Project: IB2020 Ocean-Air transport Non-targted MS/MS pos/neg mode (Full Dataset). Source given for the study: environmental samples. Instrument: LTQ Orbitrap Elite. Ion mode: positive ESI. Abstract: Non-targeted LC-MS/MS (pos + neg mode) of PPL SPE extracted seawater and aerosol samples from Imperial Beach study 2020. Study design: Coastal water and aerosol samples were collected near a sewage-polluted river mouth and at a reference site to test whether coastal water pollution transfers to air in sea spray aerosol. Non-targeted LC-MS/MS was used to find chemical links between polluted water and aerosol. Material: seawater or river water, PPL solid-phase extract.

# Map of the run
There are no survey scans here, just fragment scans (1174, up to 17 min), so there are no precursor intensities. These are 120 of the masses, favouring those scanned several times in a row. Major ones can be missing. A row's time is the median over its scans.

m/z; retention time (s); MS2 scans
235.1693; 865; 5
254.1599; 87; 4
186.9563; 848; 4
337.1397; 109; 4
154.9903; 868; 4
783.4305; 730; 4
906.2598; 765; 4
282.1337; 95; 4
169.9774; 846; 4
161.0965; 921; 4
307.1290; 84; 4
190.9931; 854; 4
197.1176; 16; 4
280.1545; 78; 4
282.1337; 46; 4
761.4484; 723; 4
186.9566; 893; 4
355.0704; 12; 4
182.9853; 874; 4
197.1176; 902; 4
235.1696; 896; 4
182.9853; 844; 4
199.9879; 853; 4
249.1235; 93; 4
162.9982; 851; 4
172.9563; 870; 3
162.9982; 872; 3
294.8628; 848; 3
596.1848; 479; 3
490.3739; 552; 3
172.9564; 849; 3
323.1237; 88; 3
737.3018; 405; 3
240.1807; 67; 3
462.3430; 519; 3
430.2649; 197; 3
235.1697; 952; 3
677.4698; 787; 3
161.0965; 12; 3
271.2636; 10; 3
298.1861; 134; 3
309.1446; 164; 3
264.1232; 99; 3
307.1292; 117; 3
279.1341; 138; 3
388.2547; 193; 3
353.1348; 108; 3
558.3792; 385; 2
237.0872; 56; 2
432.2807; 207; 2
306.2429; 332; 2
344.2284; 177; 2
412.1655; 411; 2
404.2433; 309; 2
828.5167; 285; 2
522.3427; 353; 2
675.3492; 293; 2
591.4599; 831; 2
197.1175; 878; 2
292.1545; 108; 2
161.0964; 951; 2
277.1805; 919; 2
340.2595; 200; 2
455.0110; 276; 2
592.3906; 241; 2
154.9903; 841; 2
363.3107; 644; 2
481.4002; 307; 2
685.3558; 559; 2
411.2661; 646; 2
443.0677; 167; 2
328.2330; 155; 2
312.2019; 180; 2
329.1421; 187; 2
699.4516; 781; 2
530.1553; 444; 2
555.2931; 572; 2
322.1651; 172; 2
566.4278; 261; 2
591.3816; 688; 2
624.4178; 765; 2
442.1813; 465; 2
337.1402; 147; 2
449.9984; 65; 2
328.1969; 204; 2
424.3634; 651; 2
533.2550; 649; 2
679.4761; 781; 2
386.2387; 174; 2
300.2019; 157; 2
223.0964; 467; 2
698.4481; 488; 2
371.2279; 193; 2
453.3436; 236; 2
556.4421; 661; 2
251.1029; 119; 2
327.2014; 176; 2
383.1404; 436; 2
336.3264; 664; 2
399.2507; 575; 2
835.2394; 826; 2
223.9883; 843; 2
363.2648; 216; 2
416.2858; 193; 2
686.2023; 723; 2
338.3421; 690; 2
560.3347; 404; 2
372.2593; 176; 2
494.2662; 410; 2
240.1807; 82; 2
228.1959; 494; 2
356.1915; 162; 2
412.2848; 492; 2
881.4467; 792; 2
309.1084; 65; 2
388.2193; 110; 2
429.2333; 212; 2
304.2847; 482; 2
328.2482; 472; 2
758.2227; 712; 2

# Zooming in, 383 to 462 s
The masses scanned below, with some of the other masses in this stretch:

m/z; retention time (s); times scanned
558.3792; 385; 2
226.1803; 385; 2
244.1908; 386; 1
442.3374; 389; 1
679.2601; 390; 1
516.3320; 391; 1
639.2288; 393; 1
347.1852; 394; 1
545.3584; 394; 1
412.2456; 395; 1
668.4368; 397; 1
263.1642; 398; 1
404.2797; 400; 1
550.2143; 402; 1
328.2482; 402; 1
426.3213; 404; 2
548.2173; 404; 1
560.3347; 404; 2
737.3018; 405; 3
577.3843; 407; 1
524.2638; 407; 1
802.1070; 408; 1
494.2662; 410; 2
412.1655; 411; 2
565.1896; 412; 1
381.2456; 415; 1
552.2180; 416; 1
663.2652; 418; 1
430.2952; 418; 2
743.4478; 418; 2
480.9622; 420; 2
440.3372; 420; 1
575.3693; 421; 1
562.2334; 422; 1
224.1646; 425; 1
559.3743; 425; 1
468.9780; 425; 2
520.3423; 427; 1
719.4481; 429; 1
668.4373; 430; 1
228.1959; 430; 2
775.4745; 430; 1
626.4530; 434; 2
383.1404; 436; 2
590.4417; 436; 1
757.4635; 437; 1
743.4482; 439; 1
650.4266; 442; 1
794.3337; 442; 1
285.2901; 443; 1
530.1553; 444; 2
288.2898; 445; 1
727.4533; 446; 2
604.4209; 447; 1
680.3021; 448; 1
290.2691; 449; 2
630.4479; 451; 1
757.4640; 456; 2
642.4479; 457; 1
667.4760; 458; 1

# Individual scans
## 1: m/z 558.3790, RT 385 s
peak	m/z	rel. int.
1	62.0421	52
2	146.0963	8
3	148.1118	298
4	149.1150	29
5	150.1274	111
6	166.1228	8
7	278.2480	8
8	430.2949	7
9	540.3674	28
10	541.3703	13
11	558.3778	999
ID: Ion formula probably C33H52NO6+. Another ion of the same compound would help confirm this.
Assigned peaks:
  m/z 558.3778 precursor
  m/z 540.3674 C33H50NO5+ (H2O lost)
  m/z 150.1274 C10H16N+
  m/z 148.1118 C10H14N+

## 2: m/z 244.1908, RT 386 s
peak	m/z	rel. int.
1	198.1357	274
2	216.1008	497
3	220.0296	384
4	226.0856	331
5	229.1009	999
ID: Composition C13H26NO3+; not identified further. A better scan would help confirm this.

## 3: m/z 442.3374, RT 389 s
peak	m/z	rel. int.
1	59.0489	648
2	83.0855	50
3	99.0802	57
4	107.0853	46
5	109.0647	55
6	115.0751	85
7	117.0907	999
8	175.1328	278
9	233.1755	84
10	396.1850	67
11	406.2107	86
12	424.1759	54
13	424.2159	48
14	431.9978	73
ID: [M+NH4]+ of C21H44O8, probably PPG (7), CC(O)COC(C)COC(C)COC(C)COC(C)COC(C)COC(C)CO. Likely class: Organooxygen compounds.
Assigned peaks:
  m/z 175.1328 C9H19O3+
  m/z 117.0907 C6H13O2+
  m/z 115.0751 C6H11O2+
  m/z 109.0647 C7H9O+
  m/z 107.0853 C8H11+
  m/z 99.0802 C6H11O+
  m/z 83.0855 C6H11+
  m/z 59.0489 C3H7O+
Possible structures for C21H44O8 [M+NH4]+ (probability):
  PPG (7), CC(O)COC(C)COC(C)COC(C)COC(C)COC(C)COC(C)CO (80%)
  CC(O)COCC(C)OCC(C)OCC(C)OCC(C)OCC(C)OCC(C)O (3%)
  not listed (17%)

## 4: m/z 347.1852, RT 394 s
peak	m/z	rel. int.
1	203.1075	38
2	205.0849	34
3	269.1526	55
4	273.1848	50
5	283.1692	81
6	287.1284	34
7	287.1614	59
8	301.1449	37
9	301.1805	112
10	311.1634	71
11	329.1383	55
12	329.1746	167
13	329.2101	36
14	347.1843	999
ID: C20H27O5+; most likely C20H26O5 as [M+H]+. No structure assigned.
Assigned peaks:
  m/z 347.1843 precursor
  m/z 329.1746 C20H25O4+ (H2O lost)
  m/z 311.1634 C20H23O3+ (2 H2O lost)
  m/z 283.1692 C19H23O2+ (CH2O2 + H2O lost)
  m/z 273.1848 C18H25O2+ (C2H2O3 lost)
  m/z 269.1526 C18H21O2+ (C2H6O3 lost)
  m/z 205.0849 C12H13O3+ (C8H14O2 lost)

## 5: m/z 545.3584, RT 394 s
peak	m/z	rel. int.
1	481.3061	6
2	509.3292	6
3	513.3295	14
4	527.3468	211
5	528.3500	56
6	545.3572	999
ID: Ion formula probably C31H49N2O6+.
Assigned peaks:
  m/z 545.3572 precursor
  m/z 527.3468 C31H47N2O5+ (H2O lost)
  m/z 513.3295 C30H45N2O5+ (CH4O lost)

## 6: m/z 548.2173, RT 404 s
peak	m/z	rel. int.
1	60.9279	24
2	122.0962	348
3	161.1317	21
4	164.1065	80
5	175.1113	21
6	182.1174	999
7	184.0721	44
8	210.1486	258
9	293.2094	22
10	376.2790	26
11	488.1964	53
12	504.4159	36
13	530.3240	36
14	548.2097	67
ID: Small ions: 164.1065 C10H14NO+, 122.0962 C8H12N+. Ranked ion formulas (unconfirmed): C20H38NO16+, score 0.16.

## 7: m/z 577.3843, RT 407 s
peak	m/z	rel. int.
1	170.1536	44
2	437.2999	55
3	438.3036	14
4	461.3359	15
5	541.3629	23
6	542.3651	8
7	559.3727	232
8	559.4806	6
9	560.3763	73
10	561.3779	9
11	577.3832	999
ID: Ion formula probably C32H53N2O7+.
Assigned peaks:
  m/z 577.3832 precursor
  m/z 559.3727 C32H51N2O6+ (H2O lost)
  m/z 541.3629 C32H49N2O5+ (2 H2O lost)
  m/z 461.3359 C27H45N2O4+ (C5H8O3 lost)
  m/z 437.2999 C24H41N2O5+ (C8H12O2 lost)
  m/z 170.1536 C10H20NO+

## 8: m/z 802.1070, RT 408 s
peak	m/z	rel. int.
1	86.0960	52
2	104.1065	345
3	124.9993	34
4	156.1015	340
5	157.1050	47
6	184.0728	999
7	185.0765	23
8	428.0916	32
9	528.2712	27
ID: Small ions: 156.1015 C8H14NO2+, 104.1065 C5H14NO+, 86.0960 C5H12N+. Possible markers: 104.1065 (choline).

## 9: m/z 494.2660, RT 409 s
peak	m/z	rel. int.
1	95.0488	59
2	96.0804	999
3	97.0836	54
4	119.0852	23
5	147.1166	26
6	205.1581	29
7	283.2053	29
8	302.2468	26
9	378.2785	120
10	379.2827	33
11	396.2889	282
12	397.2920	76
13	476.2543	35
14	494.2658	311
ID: Mass differences fit H3PO4 to 396.2889. Small ions: 96.0804 C6H10N+, 95.0488 C6H7O+.

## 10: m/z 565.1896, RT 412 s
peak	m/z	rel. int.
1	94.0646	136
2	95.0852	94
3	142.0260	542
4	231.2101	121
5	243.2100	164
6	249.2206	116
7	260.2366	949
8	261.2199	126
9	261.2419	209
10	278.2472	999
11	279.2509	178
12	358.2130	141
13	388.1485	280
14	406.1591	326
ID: Small ions: 95.0852 C7H11+, 94.0646 C6H8N+.

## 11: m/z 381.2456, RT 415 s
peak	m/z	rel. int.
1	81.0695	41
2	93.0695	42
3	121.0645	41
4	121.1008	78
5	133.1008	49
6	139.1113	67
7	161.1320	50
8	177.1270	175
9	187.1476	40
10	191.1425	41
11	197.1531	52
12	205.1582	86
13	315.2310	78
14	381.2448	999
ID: Ranked ion formulas (unconfirmed): C22H37O3S+, score 0.66. Under C22H37O3S+: peaks explained: 315.2310 C21H31O2+, 205.1582 C14H21O+, 197.1531 C12H21O2+, 191.1425 C13H19O+, 187.1476 C14H19+, 177.1270 C12H17O+, 161.1320 C12H17+, 139.1113 C9H15O+, 133.1008 C10H13+, 121.1008 C9H13+, 121.0645 C8H9O+, 93.0695 C7H9+, 81.0695 C6H9+.

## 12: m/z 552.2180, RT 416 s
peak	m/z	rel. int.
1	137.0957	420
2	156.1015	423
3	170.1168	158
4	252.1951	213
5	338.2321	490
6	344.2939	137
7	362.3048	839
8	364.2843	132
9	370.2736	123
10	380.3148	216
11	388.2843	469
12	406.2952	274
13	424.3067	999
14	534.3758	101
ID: Small ions: 170.1168 C9H16NO2+, 156.1015 C8H14NO2+, 137.0957 C9H13O+.

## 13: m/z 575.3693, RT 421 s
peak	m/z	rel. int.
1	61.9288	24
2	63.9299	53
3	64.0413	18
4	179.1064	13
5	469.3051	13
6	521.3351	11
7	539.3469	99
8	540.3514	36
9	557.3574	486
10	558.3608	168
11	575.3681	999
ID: Ion formula probably C32H51N2O7+.
Assigned peaks:
  m/z 575.3681 precursor
  m/z 557.3574 C32H49N2O6+ (H2O lost)
  m/z 539.3469 C32H47N2O5+ (2 H2O lost)

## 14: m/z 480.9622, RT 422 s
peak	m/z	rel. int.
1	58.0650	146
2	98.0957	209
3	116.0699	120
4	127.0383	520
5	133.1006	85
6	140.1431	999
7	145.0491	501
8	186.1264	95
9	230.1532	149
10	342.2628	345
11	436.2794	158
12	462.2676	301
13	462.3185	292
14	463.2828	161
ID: Small ions: 145.0491 C6H9O4+, 140.1431 C9H18N+, 133.1006 C10H13+, 127.0383 C6H7O3+, 116.0699 C5H10NO2+, 98.0957 C6H12N+, 58.0650 C3H8N+.

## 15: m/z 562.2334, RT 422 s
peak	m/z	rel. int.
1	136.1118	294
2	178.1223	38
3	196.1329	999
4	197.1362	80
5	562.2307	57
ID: Small ions: 136.1118 C9H14N+. Ranked ion formulas (unconfirmed): C21H40NO16+, score 0.48; C34H32N3O5+, score 0.41.

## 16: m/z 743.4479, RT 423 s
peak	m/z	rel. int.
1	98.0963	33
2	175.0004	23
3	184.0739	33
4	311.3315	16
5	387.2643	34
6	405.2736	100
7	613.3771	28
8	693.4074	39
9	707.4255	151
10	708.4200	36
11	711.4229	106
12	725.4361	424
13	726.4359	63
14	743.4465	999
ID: Mass differences fit H2O to 725.4361, 2 H2O to 707.4255. Small ions: 98.0963 C6H12N+.

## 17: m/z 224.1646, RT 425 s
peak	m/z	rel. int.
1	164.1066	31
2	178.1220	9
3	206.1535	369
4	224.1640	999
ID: C13H22NO2+; most likely C13H21NO2 as [M+H]+. No structure assigned.
Assigned peaks:
  m/z 224.1640 precursor
  m/z 206.1535 C13H20NO+ (H2O lost)
  m/z 164.1066 C10H14NO+ (C3H8O lost)

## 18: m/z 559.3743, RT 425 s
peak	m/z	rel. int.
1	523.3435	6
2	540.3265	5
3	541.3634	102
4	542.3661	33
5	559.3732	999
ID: Ion formula probably C32H51N2O6+.
Assigned peaks:
  m/z 559.3732 precursor
  m/z 541.3634 C32H49N2O5+ (H2O lost)
Possible structures for C32H50N2O6 [M+H]+ (probability):
  CC1CC(C)CC(C)C(O)C(C#N)=CC=CCC(C2CCCC2C(=O)N2CCOCC2)OC(=O)CC(O)C(C)C1 (12%)
  CC1(C)CC(C(CC(=O)O)NC(=O)CON=C2C=C3CCC4C(CCC5(C)C4CCC5(C)O)C3(C)CC2)CCO1 (4%)
  not listed (84%)

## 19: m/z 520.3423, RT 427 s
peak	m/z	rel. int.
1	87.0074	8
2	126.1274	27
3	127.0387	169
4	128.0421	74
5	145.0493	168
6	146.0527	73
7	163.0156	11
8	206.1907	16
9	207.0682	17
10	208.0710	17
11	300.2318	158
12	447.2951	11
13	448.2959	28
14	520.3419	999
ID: Small ions: 145.0493 C6H9O4+, 127.0387 C6H7O3+, 126.1274 C8H16N+.

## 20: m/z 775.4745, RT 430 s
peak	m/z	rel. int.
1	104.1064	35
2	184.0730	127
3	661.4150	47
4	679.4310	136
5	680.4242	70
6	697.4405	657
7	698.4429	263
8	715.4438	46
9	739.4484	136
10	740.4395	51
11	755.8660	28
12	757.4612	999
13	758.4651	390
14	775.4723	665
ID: Ion formula probably C42H67N2O11+. Another ion of the same compound would help confirm this.
Assigned peaks:
  m/z 775.4723 precursor
  m/z 757.4612 C42H65N2O10+ (H2O lost)
  m/z 739.4484 C42H63N2O9+ (2 H2O lost)
  m/z 697.4405 C40H61N2O8+ (C2H6O3 lost)
  m/z 679.4310 C40H59N2O7+

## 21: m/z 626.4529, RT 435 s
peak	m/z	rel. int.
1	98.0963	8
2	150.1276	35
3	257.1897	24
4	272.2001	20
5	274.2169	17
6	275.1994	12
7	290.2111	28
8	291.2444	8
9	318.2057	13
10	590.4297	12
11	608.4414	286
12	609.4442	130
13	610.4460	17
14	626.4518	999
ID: Ion formula probably C37H60N3O5+.
Assigned peaks:
  m/z 626.4518 precursor
  m/z 608.4414 C37H58N3O4+ (H2O lost)
  m/z 590.4297 C37H56N3O3+ (2 H2O lost)
  m/z 318.2057 C19H28NO3+
  m/z 290.2111 C18H28NO2+
  m/z 275.1994 C18H27O2+
  m/z 272.2001 C18H26NO+
  m/z 257.1897 C18H25O+
  m/z 150.1276 C10H16N+

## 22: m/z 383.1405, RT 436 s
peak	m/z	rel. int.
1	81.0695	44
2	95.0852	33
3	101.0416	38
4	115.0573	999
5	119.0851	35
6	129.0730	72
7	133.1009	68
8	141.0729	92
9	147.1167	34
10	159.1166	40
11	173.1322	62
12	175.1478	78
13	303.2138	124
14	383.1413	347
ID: Small ions: 173.1322 C13H17+, 133.1009 C10H13+.

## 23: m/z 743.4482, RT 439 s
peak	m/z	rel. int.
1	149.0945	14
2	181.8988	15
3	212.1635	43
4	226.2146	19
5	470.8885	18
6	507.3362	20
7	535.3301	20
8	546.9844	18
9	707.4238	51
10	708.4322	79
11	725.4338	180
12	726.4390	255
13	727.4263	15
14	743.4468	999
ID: Mass differences fit H2O to 725.4338, 2 H2O to 707.4238.

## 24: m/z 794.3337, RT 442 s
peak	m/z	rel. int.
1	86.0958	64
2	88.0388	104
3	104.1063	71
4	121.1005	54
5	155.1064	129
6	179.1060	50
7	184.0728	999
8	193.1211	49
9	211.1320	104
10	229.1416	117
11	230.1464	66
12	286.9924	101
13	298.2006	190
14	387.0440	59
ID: Small ions: 155.1064 C9H15O2+, 121.1005 C9H13+, 104.1063 C5H14NO+, 88.0388 C3H6NO2+, 86.0958 C5H12N+.

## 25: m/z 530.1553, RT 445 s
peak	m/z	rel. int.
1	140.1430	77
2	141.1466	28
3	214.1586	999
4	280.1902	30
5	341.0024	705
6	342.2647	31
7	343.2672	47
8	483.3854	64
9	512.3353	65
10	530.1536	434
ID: Small ions: 140.1430 C9H18N+. Ranked ion formulas (unconfirmed): C19H34NO12P2+, score 0.31; C24H30NNaO9P+, score 0.09.

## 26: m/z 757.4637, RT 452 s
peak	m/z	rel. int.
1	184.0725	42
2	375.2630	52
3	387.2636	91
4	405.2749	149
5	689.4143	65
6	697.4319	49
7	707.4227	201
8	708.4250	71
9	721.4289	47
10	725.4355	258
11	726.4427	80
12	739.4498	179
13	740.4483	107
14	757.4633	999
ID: Mass differences fit H2O to 739.4498, CH4O to 725.4355. Ranked ion formulas (unconfirmed): C42H65N2O10+, score 0.60. The first would be C42H64N2O10 as [M+H]+. Under C42H65N2O10+: assigned product ions: 739.4498 C42H63N2O9+, 725.4355 C41H61N2O9+, 707.4227 C41H59N2O8+, 689.4143 C41H57N2O7+, 405.2749 C23H37N2O4+, 387.2636 C23H35N2O3+, 375.2630 C22H35N2O3+.

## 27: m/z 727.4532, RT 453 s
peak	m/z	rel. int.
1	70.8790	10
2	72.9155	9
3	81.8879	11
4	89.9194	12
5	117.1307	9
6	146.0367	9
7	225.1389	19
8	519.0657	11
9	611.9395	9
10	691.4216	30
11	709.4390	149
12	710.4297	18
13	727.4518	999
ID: C41H63N2O9+; most likely C41H62N2O9 as [M+H]+. No structure assigned. A better scan would help confirm this.
Assigned peaks:
  m/z 727.4518 precursor
  m/z 709.4390 C41H61N2O8+ (H2O lost)
  m/z 225.1389 C15H17N2+

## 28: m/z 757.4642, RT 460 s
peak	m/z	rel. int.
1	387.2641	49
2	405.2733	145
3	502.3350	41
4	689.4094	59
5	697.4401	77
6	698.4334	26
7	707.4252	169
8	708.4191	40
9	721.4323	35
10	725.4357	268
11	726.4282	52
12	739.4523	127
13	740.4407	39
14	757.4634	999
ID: Mass differences fit H2O to 739.4523, CH4O to 725.4357, C2H4O2 to 697.4401. Ranked ion formulas (unconfirmed): C42H65N2O10+, score 0.47.

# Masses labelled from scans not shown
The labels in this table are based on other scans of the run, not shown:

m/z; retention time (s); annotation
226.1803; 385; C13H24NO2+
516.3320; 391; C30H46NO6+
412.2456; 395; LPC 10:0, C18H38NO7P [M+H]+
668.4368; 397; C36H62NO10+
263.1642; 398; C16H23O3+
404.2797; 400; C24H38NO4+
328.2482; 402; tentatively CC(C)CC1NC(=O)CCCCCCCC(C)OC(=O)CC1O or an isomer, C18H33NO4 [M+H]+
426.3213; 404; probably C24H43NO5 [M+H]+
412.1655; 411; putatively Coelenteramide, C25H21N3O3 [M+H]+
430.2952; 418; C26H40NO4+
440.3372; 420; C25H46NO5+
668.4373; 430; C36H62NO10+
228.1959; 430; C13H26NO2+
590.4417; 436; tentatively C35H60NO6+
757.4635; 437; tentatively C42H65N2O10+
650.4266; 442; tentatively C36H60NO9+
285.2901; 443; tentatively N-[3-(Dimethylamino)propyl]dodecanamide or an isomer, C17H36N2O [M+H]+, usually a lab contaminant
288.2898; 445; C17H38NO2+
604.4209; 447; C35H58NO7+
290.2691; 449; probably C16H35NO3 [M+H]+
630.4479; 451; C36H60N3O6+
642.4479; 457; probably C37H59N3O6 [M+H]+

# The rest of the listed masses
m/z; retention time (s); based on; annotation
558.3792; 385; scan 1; tentatively C33H52NO6+
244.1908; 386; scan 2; probably C13H26NO3+
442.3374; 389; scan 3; likely PPG (7), C21H44O8 [M+NH4]+, usually a lab contaminant
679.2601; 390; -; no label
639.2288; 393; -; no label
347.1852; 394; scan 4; probably C20H26O5 [M+H]+
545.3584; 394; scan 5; tentatively C31H49N2O6+
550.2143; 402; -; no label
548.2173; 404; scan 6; no label
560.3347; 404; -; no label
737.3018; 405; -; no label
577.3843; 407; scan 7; tentatively C32H53N2O7+
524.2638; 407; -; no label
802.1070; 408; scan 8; no label
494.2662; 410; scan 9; no label
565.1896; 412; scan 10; no label
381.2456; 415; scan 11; no label
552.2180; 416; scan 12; no label
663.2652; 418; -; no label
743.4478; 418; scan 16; no label
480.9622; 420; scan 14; no label
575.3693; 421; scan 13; tentatively C32H51N2O7+
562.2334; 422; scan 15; no label
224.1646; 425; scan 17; probably C13H21NO2 [M+H]+
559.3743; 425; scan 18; tentatively C32H51N2O6+
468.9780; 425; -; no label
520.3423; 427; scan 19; no label
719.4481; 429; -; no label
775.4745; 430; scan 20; tentatively C42H67N2O11+
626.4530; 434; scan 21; tentatively C37H60N3O5+
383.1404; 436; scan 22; no label
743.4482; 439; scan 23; no label
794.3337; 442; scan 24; no label
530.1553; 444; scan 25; no label
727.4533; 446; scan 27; probably C41H62N2O9 [M+H]+
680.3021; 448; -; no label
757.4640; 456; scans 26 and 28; no label
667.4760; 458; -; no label